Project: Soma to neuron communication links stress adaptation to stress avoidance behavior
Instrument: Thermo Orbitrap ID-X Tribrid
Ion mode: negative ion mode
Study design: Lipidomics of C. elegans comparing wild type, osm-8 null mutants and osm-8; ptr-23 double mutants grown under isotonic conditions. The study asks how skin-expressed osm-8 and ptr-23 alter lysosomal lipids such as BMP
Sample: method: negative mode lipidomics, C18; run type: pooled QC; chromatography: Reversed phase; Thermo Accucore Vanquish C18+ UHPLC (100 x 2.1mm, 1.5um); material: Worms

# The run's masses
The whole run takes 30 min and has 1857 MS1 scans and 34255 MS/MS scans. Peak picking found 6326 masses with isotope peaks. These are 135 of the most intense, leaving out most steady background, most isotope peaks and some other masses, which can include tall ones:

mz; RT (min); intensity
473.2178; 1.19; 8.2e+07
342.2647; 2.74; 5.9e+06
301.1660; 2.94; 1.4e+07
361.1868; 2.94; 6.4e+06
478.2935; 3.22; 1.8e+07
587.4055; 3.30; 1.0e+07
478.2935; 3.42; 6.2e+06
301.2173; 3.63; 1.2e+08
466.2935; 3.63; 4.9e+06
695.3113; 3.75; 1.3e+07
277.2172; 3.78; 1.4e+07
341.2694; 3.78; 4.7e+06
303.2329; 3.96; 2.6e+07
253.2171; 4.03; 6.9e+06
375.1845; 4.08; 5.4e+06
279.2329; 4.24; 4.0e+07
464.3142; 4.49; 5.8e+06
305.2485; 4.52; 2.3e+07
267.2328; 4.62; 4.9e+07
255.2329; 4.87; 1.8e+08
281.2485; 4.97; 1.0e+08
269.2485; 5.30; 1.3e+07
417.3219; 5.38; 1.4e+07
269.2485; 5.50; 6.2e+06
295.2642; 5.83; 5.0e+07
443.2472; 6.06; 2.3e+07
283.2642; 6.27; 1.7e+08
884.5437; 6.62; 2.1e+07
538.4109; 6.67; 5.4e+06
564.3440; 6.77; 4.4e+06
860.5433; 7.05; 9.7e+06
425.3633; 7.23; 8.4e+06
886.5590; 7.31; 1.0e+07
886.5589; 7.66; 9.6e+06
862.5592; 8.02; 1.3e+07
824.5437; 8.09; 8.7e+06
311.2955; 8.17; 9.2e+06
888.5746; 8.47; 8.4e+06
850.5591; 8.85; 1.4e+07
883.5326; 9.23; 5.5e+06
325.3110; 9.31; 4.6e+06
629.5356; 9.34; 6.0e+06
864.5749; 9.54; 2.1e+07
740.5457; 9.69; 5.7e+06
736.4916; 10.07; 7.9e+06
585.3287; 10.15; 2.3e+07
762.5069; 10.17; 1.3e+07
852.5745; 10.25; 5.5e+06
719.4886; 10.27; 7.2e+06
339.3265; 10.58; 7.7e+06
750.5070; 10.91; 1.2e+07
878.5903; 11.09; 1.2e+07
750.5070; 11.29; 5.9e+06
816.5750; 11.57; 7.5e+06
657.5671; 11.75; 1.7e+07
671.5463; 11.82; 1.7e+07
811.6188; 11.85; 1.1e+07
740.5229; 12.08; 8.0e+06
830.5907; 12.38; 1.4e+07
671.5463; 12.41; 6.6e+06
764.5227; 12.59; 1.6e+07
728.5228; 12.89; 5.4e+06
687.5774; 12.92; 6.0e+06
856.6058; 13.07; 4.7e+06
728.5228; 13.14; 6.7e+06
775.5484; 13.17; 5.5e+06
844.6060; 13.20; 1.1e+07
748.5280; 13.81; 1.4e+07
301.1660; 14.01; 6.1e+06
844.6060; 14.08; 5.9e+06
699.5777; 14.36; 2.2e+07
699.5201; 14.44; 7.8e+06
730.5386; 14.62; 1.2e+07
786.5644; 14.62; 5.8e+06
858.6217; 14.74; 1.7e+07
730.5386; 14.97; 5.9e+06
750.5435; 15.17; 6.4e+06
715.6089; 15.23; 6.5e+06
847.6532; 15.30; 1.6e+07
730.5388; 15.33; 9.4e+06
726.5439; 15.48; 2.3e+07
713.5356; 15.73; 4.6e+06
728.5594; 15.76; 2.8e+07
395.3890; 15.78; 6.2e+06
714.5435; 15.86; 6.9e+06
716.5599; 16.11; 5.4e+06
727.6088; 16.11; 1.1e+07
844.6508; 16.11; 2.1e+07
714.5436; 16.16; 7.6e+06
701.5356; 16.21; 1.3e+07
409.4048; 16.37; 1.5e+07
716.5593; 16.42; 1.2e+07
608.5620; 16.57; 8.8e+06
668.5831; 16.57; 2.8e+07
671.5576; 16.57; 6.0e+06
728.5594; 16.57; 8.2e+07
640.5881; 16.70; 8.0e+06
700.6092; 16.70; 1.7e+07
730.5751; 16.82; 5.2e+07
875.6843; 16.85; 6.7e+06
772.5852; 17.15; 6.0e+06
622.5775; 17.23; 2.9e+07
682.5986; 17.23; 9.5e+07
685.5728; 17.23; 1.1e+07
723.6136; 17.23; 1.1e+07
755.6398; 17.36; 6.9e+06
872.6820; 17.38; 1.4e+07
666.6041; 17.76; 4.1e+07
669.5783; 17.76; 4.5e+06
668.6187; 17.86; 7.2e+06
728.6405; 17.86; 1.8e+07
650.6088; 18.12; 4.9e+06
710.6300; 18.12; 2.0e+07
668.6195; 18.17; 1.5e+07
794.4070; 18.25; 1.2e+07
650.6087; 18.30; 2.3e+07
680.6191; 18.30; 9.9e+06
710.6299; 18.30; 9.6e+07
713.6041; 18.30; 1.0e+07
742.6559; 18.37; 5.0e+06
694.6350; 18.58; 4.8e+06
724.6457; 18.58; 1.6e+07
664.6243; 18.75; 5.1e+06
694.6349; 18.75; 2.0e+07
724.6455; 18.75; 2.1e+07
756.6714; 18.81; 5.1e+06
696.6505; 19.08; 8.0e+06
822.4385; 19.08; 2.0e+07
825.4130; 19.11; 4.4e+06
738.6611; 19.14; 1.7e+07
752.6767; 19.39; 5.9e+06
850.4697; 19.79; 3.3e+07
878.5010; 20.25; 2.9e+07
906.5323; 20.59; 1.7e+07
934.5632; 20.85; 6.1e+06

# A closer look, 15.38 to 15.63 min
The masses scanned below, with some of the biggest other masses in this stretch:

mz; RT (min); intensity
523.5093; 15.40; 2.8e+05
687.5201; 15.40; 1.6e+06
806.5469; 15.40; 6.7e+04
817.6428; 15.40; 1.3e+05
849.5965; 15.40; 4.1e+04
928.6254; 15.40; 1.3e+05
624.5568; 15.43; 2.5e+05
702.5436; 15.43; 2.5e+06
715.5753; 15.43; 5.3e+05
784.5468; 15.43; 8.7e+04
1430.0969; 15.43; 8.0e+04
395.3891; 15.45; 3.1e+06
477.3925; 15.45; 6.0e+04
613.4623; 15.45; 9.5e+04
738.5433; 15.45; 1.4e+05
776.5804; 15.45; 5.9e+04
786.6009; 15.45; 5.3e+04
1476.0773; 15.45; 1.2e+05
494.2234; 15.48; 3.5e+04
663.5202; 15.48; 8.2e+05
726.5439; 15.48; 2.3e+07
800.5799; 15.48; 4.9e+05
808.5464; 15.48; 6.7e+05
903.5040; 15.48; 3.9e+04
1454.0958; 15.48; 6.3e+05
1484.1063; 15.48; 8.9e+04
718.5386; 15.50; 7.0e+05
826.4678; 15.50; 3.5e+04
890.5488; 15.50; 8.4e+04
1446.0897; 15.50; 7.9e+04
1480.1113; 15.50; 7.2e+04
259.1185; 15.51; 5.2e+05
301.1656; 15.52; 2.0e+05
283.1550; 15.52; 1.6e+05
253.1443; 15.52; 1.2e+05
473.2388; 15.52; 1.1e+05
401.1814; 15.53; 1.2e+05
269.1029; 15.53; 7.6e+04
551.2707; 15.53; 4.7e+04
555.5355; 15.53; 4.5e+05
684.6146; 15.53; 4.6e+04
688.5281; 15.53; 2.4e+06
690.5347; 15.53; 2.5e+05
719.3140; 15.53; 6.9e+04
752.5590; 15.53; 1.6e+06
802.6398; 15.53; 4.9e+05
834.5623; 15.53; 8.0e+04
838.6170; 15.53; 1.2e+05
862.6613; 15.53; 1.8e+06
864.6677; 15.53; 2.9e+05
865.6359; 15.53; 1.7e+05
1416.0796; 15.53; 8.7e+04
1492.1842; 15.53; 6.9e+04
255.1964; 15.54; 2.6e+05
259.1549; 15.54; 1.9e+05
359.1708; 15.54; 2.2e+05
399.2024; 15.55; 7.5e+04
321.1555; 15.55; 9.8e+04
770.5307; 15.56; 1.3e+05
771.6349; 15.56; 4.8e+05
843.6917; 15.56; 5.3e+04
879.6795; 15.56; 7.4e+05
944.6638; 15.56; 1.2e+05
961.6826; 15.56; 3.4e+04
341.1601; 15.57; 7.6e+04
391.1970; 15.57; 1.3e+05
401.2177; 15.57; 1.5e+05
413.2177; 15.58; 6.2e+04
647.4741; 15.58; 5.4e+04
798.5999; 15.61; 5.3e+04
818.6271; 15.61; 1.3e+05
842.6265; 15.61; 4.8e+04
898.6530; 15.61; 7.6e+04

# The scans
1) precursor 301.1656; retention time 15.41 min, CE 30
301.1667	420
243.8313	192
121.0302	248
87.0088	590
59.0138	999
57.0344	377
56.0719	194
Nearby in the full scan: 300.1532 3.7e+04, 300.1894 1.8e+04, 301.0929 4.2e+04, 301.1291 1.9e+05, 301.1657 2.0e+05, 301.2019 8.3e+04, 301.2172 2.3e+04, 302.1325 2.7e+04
The ion is C15H25O6-.
Peak assignments: 57.0344: C3H5O-; 59.0138: C2H3O2-; 87.0088: C3H3O3-; 121.0302: C7H5O2-; 301.1667: C15H25O6- precursor

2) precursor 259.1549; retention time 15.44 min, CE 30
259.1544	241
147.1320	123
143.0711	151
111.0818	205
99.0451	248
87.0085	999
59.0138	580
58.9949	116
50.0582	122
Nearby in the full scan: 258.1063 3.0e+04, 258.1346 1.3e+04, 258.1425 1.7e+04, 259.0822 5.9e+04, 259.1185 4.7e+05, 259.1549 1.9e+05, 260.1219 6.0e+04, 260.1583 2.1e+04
The ion is C13H23O5-.
Peak assignments: 59.0138: C2H3O2-; 87.0085: C3H3O3-; 99.0451: C5H7O2-; 111.0818: C7H11O-; 143.0711: C7H11O3-; 259.1544: C13H23O5- precursor

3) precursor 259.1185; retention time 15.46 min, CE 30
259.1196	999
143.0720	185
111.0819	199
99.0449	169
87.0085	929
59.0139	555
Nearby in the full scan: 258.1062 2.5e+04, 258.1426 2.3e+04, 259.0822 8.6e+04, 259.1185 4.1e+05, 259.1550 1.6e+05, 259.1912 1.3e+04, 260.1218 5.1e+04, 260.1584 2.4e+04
The ion is C12H19O6-.
Peak assignments: 59.0139: C2H3O2-; 87.0085: C3H3O3-; 99.0449: C5H7O2-; 111.0819: C7H11O-; 143.0720: C7H11O3-; 259.1196: C12H19O6- precursor

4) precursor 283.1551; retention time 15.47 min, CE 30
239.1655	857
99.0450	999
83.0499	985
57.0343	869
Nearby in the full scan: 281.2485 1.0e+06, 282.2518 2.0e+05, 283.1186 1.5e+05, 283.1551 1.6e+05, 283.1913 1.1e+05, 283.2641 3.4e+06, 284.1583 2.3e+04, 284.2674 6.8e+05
The ion is C15H23O5-.
Peak assignments: 57.0343: C3H5O-; 83.0499: C5H7O-; 99.0450: C5H7O2-; 239.1655: C14H23O3- loss of CO2

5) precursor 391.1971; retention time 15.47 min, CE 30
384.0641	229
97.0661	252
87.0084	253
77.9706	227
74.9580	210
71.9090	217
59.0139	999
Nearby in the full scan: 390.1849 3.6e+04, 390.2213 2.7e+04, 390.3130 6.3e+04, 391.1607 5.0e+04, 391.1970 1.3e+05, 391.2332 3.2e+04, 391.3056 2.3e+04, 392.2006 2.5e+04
The ion is C18H31O9-.
Peak assignments: 59.0139: C2H3O2-; 87.0084: C3H3O3-; 97.0661: C6H9O-

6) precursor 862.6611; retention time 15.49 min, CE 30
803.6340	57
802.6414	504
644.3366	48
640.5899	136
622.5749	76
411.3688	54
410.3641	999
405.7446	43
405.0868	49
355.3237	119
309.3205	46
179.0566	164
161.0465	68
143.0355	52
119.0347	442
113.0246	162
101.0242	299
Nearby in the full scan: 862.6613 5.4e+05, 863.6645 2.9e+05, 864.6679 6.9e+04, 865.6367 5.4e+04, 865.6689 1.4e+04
C47H92NO12-; most likely C45H89NO10 as [M+CH3COO]-. No structure assigned. Class: Fatty Acyls.
Peak assignments: 101.0242: C4H5O3-; 113.0246: C5H5O3-; 119.0347: C4H7O4-; 143.0355: C6H7O4-; 161.0465: C6H9O5-; 179.0566: C6H11O6-; 355.3237: C25H41N-•; 410.3641: C25H48NO3-; 640.5899: C39H78NO5-; 802.6414: C45H88NO10- loss of C2H4O2

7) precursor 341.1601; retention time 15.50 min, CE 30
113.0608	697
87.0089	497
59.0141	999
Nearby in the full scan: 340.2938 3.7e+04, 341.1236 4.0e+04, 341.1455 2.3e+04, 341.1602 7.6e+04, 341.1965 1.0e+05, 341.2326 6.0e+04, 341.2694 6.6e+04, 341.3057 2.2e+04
The ion is C17H25O7-.
Peak assignments: 59.0141: C2H3O2-; 87.0089: C3H3O3-; 113.0608: C6H9O2-

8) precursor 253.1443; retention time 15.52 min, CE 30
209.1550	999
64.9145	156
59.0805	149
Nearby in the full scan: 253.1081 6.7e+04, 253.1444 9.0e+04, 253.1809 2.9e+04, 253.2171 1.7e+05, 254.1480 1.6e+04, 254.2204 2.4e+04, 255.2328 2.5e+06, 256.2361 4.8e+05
C14H21O4-; most likely C14H22O4 as [M-H]-. No structure assigned. The spectrum may be mixed.
Candidates for C14H22O4 [M-H]-, with the chance of each: C=C1C(=O)OC(CCCCCCCC)C1C(=O)O (26%); 4-methyl-2-octyl-5-oxo-2H-furan-3-carboxylic acid, CCCCCCCCC1OC(=O)C(C)=C1C(=O)O (3%); not listed (71%)
Peak assignments: 209.1550: C13H21O2- loss of CO2

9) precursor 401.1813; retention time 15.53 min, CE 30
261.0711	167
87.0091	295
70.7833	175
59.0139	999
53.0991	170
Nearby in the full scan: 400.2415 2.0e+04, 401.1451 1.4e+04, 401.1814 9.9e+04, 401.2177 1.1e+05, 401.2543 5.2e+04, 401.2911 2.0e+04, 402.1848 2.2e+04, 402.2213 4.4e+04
The ion is C19H29O9-. The spectrum may be mixed.
Peak assignments: 59.0139: C2H3O2-; 87.0091: C3H3O3-

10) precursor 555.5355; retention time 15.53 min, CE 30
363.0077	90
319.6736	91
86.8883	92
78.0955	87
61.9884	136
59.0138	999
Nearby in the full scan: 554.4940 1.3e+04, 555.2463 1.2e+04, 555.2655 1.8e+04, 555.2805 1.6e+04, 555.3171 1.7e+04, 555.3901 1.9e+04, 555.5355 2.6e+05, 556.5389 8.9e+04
Tentative composition C35H71O4-. This scan alone may not settle the call.
Peak assignments: 59.0138: C2H3O2-

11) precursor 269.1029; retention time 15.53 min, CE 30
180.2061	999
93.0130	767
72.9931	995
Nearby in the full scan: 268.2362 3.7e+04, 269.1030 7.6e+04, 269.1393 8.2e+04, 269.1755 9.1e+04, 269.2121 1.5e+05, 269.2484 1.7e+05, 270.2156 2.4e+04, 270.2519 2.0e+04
Tentative composition C13H17O6-. This scan alone may not settle the call. The spectrum may be mixed.

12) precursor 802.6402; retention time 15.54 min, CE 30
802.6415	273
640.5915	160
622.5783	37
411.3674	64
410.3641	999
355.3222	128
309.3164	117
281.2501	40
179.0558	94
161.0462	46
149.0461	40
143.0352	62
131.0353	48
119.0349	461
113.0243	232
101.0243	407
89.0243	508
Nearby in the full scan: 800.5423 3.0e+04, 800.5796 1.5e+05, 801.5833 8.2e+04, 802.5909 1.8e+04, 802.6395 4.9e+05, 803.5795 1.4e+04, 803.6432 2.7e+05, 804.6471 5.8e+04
Comes out with scan 6, and together they fit one molecule, C45H89NO10, as [M+CH3COO]- there and [M-H]- here. [M-H]- of HexCer 39:0;O4, C45H89NO10.
Peak assignments: 89.0243: C3H5O3-; 101.0243: C4H5O3-; 113.0243: C5H5O3-; 119.0349: C4H7O4-; 131.0353: C5H7O4-; 143.0352: C6H7O4-; 149.0461: C5H9O5-; 161.0462: C6H9O5-; 179.0558: C6H11O6-; 309.3164: C21H41O-; 355.3222: C22H43O3-; 410.3641: C25H48NO3-; 802.6415: C45H88NO10- precursor

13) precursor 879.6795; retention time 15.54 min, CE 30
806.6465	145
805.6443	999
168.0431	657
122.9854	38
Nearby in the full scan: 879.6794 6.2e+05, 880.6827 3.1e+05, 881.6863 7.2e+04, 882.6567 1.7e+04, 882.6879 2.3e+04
A weak lead: SM 40:0;O4, C45H93N2O8P, [M+CH3COO]-.
Peak assignments: 168.0431: C4H11NO4P-; 805.6443: C44H90N2O8P- loss of C3H6O2

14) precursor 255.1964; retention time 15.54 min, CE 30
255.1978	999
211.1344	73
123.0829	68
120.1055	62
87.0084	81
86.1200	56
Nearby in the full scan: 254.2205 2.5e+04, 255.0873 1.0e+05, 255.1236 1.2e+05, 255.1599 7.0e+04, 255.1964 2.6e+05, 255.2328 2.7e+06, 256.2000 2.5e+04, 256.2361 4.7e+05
Tentative composition C15H27O3-. The spectrum may be mixed.

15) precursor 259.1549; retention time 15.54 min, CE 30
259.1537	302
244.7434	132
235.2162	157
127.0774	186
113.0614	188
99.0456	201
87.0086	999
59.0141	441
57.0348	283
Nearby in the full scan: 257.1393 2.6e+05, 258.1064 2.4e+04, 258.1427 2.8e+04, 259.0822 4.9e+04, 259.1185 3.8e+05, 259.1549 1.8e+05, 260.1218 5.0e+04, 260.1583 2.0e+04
The ion is C13H23O5-.
Peak assignments: 57.0348: C3H5O-; 59.0141: C2H3O2-; 87.0086: C3H3O3-; 99.0456: C5H7O2-; 113.0614: C6H9O2-; 127.0774: C7H11O2-; 259.1537: C13H23O5- precursor

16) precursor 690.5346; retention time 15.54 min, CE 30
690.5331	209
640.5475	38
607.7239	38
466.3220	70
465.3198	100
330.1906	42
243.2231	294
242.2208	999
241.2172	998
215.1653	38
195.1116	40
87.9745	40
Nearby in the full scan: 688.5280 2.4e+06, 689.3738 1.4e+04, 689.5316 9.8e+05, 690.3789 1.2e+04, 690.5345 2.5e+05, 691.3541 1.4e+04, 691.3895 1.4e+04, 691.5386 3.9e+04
Tentative composition C38H75NO7P-. What was isolated is the M+2 isotope of that ion.

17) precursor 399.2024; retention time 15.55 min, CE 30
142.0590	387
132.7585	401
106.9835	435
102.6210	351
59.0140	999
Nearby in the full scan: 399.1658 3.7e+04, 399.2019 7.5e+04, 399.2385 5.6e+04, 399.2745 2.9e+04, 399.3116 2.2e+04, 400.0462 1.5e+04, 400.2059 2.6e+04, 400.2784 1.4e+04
Tentative composition C20H31O8-. This scan alone may not settle the call. Some main peaks are unassigned, so the spectrum may be mixed. The spectrum may be mixed.

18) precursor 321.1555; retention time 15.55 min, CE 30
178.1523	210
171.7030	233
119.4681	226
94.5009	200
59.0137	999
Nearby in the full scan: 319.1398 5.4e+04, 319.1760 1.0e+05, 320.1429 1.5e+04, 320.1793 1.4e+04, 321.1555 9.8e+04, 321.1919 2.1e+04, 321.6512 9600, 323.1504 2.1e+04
The ion is C14H25O8-. This scan alone may not settle the call.
Peak assignments: 59.0137: C2H3O2-

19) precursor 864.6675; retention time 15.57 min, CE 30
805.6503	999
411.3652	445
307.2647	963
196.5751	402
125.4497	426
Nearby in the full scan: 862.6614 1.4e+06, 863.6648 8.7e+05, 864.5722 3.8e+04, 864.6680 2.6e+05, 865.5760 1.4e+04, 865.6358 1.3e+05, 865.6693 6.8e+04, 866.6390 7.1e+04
Tentative composition C47H92NO12-. What was isolated is the M+2 isotope of that ion.

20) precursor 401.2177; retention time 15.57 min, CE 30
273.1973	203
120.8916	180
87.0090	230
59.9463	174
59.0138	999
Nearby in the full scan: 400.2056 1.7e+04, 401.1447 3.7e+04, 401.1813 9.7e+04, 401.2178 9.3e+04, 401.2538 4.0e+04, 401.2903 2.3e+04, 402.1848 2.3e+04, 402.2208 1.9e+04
The ion is C20H33O8-.
Peak assignments: 59.0138: C2H3O2-; 87.0090: C3H3O3-

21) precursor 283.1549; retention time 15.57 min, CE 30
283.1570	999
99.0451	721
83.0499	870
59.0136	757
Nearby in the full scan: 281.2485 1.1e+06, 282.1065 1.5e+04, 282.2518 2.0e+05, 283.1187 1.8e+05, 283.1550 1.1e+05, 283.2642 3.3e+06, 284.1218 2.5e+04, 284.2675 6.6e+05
The ion is C15H23O5-.
Peak assignments: 59.0136: C2H3O2-; 83.0499: C5H7O-; 99.0451: C5H7O2-; 283.1570: C15H23O5- precursor

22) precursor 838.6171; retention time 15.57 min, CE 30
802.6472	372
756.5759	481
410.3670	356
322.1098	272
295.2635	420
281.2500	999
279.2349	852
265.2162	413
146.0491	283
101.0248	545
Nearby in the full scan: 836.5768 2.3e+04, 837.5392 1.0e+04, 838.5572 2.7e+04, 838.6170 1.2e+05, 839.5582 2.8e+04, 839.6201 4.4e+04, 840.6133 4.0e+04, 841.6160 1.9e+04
Comes out with scan 12, and together they fit one molecule, C45H89NO10, as [M-H]- there and [M+Cl]- here. That would make the ion C45H89ClNO10-.

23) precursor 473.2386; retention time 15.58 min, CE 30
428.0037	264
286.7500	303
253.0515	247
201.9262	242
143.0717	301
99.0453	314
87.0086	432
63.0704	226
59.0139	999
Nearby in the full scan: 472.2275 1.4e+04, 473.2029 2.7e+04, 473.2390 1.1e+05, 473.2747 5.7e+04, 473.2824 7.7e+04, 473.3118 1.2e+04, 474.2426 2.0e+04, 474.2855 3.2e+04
Tentative composition C23H37O10-. This scan alone may not settle the call. The spectrum may be mixed.
Peak assignments: 59.0139: C2H3O2-; 87.0086: C3H3O3-; 99.0453: C5H7O2-; 143.0717: C7H11O3-; 253.0515: C15H9O4-

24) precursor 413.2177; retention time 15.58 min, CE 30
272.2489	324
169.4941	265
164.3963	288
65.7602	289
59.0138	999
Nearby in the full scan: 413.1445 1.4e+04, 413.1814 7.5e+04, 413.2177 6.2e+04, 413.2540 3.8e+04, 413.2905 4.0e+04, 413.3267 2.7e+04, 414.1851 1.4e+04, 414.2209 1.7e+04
Tentative composition C21H33O8-. This scan alone may not settle the call. The spectrum may be mixed.

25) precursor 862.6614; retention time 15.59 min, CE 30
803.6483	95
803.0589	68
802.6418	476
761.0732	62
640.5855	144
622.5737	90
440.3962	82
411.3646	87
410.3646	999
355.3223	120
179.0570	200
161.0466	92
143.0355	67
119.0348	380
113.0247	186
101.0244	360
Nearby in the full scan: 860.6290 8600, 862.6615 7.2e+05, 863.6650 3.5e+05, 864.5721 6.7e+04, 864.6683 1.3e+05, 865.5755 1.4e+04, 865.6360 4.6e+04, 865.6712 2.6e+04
C47H92NO12-; most likely C45H89NO10 as [M+CH3COO]-. No structure assigned. Class: Fatty Acyls.
Peak assignments: 101.0244: C4H5O3-; 113.0247: C5H5O3-; 119.0348: C4H7O4-; 143.0355: C6H7O4-; 179.0570: C6H11O6-; 355.3223: C22H43O3-; 410.3646: C25H48NO3-; 802.6418: C45H88NO10- loss of C2H4O2

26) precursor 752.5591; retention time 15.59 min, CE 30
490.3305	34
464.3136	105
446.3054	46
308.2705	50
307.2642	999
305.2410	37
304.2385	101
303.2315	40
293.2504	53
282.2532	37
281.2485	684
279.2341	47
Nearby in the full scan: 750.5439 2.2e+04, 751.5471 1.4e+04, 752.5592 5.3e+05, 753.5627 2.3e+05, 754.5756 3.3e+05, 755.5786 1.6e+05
C43H79NO7P-; most likely C43H80NO7P as [M-H]-. No structure assigned. Class: Glycerophospholipids.
Peak assignments: 281.2485: C18H33O2-; 307.2642: C20H35O2-; 464.3136: C23H47NO6P-

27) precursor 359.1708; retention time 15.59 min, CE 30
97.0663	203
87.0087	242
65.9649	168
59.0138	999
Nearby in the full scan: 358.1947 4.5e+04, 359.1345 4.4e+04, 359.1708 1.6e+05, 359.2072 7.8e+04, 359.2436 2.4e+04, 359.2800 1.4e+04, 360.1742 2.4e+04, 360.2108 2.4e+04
Tentative composition C17H27O8-.
Peak assignments: 59.0138: C2H3O2-; 87.0087: C3H3O3-; 97.0663: C6H9O-

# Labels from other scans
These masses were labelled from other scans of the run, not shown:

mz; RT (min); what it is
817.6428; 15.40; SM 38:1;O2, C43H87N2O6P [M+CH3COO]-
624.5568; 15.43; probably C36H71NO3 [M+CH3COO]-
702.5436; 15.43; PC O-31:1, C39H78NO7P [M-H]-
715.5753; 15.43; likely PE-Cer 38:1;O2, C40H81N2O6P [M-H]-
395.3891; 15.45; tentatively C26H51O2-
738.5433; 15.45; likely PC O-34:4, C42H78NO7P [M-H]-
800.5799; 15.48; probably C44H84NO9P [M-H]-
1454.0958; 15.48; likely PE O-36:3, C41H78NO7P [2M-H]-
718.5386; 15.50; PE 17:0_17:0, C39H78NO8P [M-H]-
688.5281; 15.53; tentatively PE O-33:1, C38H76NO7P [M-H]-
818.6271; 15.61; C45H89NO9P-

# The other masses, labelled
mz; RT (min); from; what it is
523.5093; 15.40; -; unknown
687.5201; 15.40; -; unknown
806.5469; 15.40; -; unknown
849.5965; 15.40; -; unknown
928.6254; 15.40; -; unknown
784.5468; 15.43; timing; probably [M-H+CH3COONa]- of the molecule that gives 702.5436 (PC O-31:1)
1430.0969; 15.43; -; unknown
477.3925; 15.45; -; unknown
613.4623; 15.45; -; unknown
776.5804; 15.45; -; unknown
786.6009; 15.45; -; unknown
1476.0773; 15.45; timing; probably [2M+Na-2H]- of the molecule that gives 1454.0958 (likely PE O-36:3)
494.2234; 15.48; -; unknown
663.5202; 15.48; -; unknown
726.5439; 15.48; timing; probably [M-H]- of the molecule that gives 1454.0958 (likely PE O-36:3)
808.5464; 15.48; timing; probably [M-H+CH3COONa]- of the molecule that gives 1454.0958 (likely PE O-36:3)
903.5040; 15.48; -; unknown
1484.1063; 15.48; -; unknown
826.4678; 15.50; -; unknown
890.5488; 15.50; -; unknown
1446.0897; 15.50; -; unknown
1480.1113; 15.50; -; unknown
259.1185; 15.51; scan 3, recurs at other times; C12H19O6- (perhaps background, or a peak's tail)
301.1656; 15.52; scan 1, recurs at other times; C15H25O6- (perhaps background, or a peak's tail)
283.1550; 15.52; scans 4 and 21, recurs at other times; C15H23O5- (perhaps background, or a peak's tail)
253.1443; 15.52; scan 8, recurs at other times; probably C14H22O4 [M-H]- (the spectrum may be mixed) (perhaps background, or a peak's tail)
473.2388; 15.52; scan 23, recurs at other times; tentatively C23H37O10- (the spectrum may be mixed) (perhaps background, or a peak's tail)
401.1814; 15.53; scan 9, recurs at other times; C19H29O9- (the spectrum may be mixed) (perhaps background, or a peak's tail)
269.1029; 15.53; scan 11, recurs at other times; tentatively C13H17O6- (the spectrum may be mixed) (perhaps background, or a peak's tail)
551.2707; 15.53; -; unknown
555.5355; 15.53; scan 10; tentatively C35H71O4-
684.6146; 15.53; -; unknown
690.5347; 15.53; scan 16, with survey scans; probably an isotope peak of 688.5281
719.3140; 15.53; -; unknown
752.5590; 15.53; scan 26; probably C43H80NO7P [M-H]-
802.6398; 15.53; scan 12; HexCer 39:0;O4, C45H89NO10 [M-H]-
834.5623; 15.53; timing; probably [M-H+CH3COONa]- of the molecule that gives 752.5590 (C43H80NO7P)
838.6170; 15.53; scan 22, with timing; probably [M+Cl]- of the molecule that gives 802.6398 (HexCer 39:0;O4)
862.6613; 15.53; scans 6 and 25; probably C45H89NO10 [M+CH3COO]-
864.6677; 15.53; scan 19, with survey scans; probably an isotope peak of 862.6613
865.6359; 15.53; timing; probably [M+NO3]- of the molecule that gives 802.6398 (HexCer 39:0;O4)
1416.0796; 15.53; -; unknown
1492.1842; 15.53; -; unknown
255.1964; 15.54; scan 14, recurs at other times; tentatively C15H27O3- (the spectrum may be mixed) (perhaps background, or a peak's tail)
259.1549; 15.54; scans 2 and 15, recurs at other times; C13H23O5- (perhaps background, or a peak's tail)
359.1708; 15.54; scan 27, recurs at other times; tentatively C17H27O8- (perhaps background, or a peak's tail)
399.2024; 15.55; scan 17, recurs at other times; tentatively C20H31O8- (the spectrum may be mixed) (perhaps background, or a peak's tail)
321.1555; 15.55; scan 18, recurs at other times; probably C14H25O8- (perhaps background, or a peak's tail)
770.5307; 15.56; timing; probably [M-H+CH3COONa]- of the molecule that gives 688.5281 (tentatively PE O-33:1)
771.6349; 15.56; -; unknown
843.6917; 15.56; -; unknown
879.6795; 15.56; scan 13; tentatively SM 40:0;O4, C45H93N2O8P [M+CH3COO]-
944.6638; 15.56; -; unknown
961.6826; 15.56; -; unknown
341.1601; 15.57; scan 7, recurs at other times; C17H25O7- (perhaps background, or a peak's tail)
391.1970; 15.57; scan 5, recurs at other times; C18H31O9- (perhaps background, or a peak's tail)
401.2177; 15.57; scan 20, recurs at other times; C20H33O8- (perhaps background, or a peak's tail)
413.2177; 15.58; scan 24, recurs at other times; tentatively C21H33O8- (the spectrum may be mixed) (perhaps background, or a peak's tail)
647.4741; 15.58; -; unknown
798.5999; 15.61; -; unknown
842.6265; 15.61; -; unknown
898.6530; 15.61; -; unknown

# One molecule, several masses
- At 15.43 min, 2 masses probably come from one molecule, PC O-31:1 (C39H78NO7P): 702.5436 [M-H]- and 784.5468 [M-H+CH3COONa]-.
- At 15.48 min, 4 masses probably come from one molecule, likely PE O-36:3 (C41H78NO7P): 1454.0958 [2M-H]-, 726.5439 [M-H]-, 808.5464 [M-H+CH3COONa]- and 1476.0773 [2M+Na-2H]-.
- At 15.53 min, 3 masses probably come from one molecule, HexCer 39:0;O4 (C45H89NO10): 802.6398 [M-H]-, 838.6170 [M+Cl]- and 865.6359 [M+NO3]-.
- At 15.53 min, 2 masses probably come from one molecule, tentatively PE O-33:1 (C38H76NO7P): 688.5281 [M-H]- and 770.5307 [M-H+CH3COONa]-.
- At 15.53 min, 2 masses probably come from one molecule, C43H80NO7P: 752.5590 [M-H]- and 834.5623 [M-H+CH3COONa]-.